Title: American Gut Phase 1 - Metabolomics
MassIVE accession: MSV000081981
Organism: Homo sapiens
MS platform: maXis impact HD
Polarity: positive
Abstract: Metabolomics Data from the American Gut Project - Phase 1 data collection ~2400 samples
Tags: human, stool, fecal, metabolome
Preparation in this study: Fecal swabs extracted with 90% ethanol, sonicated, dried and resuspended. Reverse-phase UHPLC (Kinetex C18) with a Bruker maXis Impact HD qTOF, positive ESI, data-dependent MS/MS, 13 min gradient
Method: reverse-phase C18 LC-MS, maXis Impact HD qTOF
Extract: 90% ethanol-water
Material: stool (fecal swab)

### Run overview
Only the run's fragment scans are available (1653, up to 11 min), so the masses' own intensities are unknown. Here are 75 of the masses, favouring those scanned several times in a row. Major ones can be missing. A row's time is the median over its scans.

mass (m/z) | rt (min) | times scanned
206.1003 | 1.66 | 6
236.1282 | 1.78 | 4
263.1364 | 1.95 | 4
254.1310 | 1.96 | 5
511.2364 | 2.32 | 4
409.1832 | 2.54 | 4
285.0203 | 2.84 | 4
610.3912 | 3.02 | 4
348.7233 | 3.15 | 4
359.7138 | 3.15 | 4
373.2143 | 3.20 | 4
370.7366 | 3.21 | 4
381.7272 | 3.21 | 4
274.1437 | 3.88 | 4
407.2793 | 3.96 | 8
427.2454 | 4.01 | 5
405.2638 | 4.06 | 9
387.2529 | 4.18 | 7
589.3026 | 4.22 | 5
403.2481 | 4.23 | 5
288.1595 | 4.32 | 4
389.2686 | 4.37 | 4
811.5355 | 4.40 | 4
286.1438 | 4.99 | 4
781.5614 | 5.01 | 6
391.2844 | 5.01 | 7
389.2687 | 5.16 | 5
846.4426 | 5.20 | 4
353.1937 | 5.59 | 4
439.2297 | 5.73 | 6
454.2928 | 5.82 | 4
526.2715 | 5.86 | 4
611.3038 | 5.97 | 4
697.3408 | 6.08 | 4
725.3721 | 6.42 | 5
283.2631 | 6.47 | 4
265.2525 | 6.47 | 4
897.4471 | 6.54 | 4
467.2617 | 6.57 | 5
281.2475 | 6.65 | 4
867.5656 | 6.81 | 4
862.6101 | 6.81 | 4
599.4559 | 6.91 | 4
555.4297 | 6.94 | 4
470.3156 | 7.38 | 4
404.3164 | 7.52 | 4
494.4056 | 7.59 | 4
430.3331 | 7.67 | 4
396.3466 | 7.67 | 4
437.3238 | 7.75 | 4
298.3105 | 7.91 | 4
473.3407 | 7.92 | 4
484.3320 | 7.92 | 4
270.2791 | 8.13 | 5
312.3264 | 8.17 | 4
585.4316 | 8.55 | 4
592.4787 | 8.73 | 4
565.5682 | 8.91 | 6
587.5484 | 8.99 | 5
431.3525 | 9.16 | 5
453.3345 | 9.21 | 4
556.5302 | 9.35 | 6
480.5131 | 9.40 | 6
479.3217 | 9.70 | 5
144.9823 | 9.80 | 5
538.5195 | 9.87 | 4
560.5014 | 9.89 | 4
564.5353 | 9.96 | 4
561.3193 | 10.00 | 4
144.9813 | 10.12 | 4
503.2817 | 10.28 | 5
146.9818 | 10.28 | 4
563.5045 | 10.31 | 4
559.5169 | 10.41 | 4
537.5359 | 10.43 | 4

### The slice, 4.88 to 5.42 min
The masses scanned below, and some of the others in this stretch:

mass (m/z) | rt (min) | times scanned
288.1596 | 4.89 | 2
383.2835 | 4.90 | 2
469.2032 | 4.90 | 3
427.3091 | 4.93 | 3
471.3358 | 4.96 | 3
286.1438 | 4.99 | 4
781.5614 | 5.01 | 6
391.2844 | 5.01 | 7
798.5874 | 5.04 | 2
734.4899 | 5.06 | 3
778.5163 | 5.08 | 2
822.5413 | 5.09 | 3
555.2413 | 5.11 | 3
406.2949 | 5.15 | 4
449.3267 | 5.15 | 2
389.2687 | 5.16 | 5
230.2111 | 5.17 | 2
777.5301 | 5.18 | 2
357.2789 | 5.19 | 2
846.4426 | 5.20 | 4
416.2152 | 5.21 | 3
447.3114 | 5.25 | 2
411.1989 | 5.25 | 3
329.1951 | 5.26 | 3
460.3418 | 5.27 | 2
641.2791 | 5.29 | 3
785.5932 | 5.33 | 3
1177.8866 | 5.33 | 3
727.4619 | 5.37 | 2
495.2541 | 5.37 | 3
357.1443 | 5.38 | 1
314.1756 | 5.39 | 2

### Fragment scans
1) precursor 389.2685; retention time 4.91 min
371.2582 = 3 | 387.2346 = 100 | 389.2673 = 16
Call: Composition C24H37O4+; not identified further. This scan alone may not settle the call. Much of the strong signal is not assigned to this ion.

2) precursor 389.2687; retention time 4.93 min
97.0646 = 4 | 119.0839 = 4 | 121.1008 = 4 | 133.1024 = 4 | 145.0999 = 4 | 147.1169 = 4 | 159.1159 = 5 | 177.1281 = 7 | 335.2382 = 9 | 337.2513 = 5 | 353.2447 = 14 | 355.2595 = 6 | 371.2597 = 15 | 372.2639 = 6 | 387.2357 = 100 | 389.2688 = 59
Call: Composition C24H37O4+; not identified further. This scan alone may not settle the call.

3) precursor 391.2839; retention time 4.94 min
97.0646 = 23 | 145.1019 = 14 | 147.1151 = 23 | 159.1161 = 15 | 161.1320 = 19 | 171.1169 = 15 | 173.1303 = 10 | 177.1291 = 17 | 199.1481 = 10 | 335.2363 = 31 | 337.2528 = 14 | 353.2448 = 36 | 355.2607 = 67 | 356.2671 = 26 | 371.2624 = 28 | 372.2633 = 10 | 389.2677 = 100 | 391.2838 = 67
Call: Composition C24H39O4+; not identified further. Possibly formed in the source.

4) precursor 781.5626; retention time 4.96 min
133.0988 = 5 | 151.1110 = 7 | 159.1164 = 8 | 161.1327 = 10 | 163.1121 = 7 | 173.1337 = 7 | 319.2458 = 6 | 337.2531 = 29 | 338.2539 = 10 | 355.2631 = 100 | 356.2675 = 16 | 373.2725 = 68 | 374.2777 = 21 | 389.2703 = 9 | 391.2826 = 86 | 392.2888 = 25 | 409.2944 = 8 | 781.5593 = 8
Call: Composition C48H77O8+; not identified further.

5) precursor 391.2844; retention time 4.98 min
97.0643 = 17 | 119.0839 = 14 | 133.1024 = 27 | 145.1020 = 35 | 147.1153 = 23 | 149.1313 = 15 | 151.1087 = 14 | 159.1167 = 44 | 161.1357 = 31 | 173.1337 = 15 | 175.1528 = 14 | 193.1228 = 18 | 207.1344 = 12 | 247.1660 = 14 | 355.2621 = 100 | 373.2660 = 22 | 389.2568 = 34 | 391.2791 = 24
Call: Composition C24H39O4+; not identified further. Possibly formed in the source.

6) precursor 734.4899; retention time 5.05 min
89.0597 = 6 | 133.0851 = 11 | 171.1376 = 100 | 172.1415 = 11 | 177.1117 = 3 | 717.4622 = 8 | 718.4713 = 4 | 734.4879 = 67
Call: Likely CCCCCCCC(=O)OCCOCCOCCOCCOCCOCCOCCOCCOCCOCCOCCOCCOCCO (C34H68O15, [M+NH4]+). Confidence 0.74. Class: Fatty Acyls.
Peak formulas, by exact mass: 89.0597: C4H9O2+ | 133.0851: C6H13O3+ | 171.1376: C10H19O2+ | 717.4622: C34H69O15+ loss of NH3 | 734.4879: C34H72NO15+ precursor
Possible structures for C34H68O15 [M+NH4]+ (probability): CCCCCCCC(=O)OCCOCCOCCOCCOCCOCCOCCOCCOCCOCCOCCOCCOCCO: 0.74 | CCCCC(CC)C(=O)OCCOCCOCCOCCOCCOCCOCCOCCOCCOCCOCCOCCOCCO: 0.04 | something else: 0.22

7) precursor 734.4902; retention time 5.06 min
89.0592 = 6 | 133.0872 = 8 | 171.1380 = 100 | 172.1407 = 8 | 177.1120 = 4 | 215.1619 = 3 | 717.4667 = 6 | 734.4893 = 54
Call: Likely CCCCCCCC(=O)OCCOCCOCCOCCOCCOCCOCCOCCOCCOCCOCCOCCOCCO (C34H68O15, [M+NH4]+). Confidence 0.74.
Peak formulas, by exact mass: 89.0592: C4H9O2+ | 171.1380: C10H19O2+ | 734.4893: C34H72NO15+ precursor
Possible structures for C34H68O15 [M+NH4]+ (probability): CCCCCCCC(=O)OCCOCCOCCOCCOCCOCCOCCOCCOCCOCCOCCOCCOCCO: 0.74 | CCCCC(CC)C(=O)OCCOCCOCCOCCOCCOCCOCCOCCOCCOCCOCCOCCOCCO: 0.04 | something else: 0.22

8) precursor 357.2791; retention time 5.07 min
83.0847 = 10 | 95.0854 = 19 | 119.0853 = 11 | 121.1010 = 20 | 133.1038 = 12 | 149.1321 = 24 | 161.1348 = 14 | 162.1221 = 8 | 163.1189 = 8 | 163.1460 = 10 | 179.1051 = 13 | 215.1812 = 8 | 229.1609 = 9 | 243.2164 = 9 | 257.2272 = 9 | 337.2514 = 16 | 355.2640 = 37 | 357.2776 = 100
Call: Ion formula probably C24H37O2+.

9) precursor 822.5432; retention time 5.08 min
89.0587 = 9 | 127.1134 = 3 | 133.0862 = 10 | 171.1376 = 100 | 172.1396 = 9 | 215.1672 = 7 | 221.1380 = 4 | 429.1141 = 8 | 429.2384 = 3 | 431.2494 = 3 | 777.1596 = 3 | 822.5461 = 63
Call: [M+NH4]+ of C38H76O17; best candidate, uncertain: CCCCCCCC(=O)OCCOCCOCCOCCOCCOCCOCCOCCOCCOCCOCCOCCOCCOCCOCCO. Confidence 0.70. Class: Fatty Acyls.
Peak formulas, by exact mass: 133.0862: C6H13O3+ | 171.1376: C10H19O2+ | 822.5461: C38H80NO17+ precursor
Possible structures for C38H76O17 [M+NH4]+ (probability): CCCCCCCC(=O)OCCOCCOCCOCCOCCOCCOCCOCCOCCOCCOCCOCCOCCOCCOCCO: 0.70 | CCCCC(CC)C(=O)OCCOCCOCCOCCOCCOCCOCCOCCOCCOCCOCCOCCOCCOCCOCCO: 0.04 | something else: 0.26

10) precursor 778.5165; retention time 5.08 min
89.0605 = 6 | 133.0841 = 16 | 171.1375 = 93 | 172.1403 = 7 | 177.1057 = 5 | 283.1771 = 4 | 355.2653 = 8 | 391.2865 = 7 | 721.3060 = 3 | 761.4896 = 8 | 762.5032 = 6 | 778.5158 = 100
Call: Ion formula probably C36H76NO16+. This ion alone may not settle the call. Confidence 0.83.
Peak formulas, by exact mass: 89.0605: C4H9O2+ | 171.1375: C10H19O2+ | 761.4896: C36H73O16+ loss of NH3 | 778.5158: C36H76NO16+ precursor

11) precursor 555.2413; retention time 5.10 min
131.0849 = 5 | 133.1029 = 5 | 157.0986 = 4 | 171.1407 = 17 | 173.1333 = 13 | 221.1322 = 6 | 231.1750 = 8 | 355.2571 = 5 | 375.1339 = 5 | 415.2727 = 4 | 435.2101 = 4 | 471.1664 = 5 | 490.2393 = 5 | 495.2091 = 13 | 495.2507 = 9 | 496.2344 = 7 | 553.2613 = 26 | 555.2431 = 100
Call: Ion formula probably C25H40NaO12+. This scan alone may not settle the call.

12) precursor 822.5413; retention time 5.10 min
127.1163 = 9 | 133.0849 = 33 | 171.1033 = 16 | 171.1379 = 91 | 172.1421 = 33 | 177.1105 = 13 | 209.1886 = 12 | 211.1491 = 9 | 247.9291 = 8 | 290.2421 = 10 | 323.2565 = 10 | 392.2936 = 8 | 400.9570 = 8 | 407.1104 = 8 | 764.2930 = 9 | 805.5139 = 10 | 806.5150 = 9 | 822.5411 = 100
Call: [M+NH4]+ of C38H76O17; best candidate, uncertain: CCCCCCCC(=O)OCCOCCOCCOCCOCCOCCOCCOCCOCCOCCOCCOCCOCCOCCOCCO. Confidence 0.69. Class: Fatty Acyls. This scan alone may not settle the call.
Peak formulas, by exact mass: 171.1033: C12H13N+• | 171.1379: C10H19O2+ | 211.1491: C16H19+ | 805.5139: C38H77O17+ loss of NH3 | 822.5411: C38H80NO17+ precursor
Possible structures for C38H76O17 [M+NH4]+ (probability): CCCCCCCC(=O)OCCOCCOCCOCCOCCOCCOCCOCCOCCOCCOCCOCCOCCOCCOCCO: 0.69 | CCCCC(CC)C(=O)OCCOCCOCCOCCOCCOCCOCCOCCOCCOCCOCCOCCOCCOCCOCCO: 0.03 | something else: 0.28

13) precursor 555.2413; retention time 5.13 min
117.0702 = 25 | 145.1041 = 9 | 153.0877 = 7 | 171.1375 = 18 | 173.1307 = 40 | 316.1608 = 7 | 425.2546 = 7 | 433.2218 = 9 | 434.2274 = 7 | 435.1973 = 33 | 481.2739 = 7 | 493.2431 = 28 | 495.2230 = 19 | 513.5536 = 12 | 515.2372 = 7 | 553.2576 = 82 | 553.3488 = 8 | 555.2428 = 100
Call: Ion formula probably C25H40NaO12+. This scan alone may not settle the call.

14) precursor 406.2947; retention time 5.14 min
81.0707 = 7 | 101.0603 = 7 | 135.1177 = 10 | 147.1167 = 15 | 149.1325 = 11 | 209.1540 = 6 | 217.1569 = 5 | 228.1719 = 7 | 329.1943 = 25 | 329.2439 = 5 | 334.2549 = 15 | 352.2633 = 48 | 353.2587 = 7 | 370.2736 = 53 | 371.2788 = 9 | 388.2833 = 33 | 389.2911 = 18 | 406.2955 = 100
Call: Ion C24H40NO4+, likely [M+H]+ of C24H39NO4; structure open. Confidence 0.80.
Peak formulas, by exact mass: 81.0707: C6H9+ | 101.0603: C5H9O2+ | 135.1177: C10H15+ | 147.1167: C11H15+ | 149.1325: C11H17+ | 209.1540: C13H21O2+ loss of C11H19NO2 | 352.2633: C24H34NO+ loss of 3 H2O | 370.2736: C24H36NO2+ loss of 2 H2O | 406.2955: C24H40NO4+ precursor
Possible structures for C24H39NO4 [M+H]+ (probability): CC(CCC(=O)O)C1CCC2C3C(=NO)CC4CC(O)CCC4(C)C3CCC12C: 0.34 | CC(CCC(=O)O)C1CCC2C3CCC4CC(O)CCC4(C)C3CC(=O)NC12C: 0.16 | CC(CCC(=O)O)C1CCC2C3NC(=O)CC4CC(O)CCC4(C)C3CCC12C: 0.12 | CC(CCC(=O)O)C1CCC2C3C(O)CC4CC(N)CCC4(C)C3CC(=O)C12C: 0.04 | CC(CCNC(=O)O)C1CCC2C3C(=O)CC4CC(O)CCC4(C)C3CCC12C: 0.04 | something else: 0.30

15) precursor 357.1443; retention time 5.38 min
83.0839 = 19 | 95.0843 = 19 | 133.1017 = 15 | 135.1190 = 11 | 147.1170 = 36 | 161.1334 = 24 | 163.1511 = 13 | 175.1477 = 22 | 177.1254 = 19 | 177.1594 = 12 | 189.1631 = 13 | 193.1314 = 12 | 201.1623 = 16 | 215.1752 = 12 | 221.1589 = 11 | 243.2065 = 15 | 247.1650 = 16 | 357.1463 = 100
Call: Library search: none. Formula: undetermined. Small ions: 147.1170 C11H15+, 133.1017 C10H13+.

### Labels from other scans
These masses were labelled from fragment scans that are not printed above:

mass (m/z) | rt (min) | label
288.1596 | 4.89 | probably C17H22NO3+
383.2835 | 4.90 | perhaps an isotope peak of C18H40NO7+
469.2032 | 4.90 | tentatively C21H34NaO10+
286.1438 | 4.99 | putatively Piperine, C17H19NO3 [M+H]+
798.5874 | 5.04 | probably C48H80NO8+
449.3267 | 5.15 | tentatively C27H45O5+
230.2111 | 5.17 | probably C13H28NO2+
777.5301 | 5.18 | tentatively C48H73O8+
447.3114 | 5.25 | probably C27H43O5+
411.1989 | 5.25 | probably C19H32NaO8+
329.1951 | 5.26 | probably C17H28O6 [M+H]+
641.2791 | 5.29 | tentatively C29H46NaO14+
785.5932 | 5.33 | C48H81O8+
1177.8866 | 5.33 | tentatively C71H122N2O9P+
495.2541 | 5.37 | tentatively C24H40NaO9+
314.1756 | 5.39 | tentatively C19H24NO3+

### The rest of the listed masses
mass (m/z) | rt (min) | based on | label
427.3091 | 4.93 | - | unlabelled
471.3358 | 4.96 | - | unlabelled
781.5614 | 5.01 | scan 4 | probably C48H77O8+
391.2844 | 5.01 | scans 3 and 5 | probably C24H39O4+
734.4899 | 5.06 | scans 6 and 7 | likely CCCCCCCC(=O)OCCOCCOCCOCCOCCOCCOCCOCCOCCOCCOCCOCCOCCO, C34H68O15 [M+NH4]+, usually a lab contaminant
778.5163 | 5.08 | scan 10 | tentatively C36H76NO16+
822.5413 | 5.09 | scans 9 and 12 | tentatively CCCCCCCC(=O)OCCOCCOCCOCCOCCOCCOCCOCCOCCOCCOCCOCCOCCOCCOCCO, C38H76O17 [M+NH4]+, usually a lab contaminant
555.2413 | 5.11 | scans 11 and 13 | tentatively C25H40NaO12+
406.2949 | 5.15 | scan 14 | probably C24H39NO4 [M+H]+
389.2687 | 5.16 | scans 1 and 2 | probably C24H37O4+ (the spectrum may be mixed)
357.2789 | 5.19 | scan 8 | tentatively C24H37O2+
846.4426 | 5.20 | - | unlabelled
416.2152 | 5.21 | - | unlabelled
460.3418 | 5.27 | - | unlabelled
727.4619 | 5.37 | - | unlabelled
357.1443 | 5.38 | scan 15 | unlabelled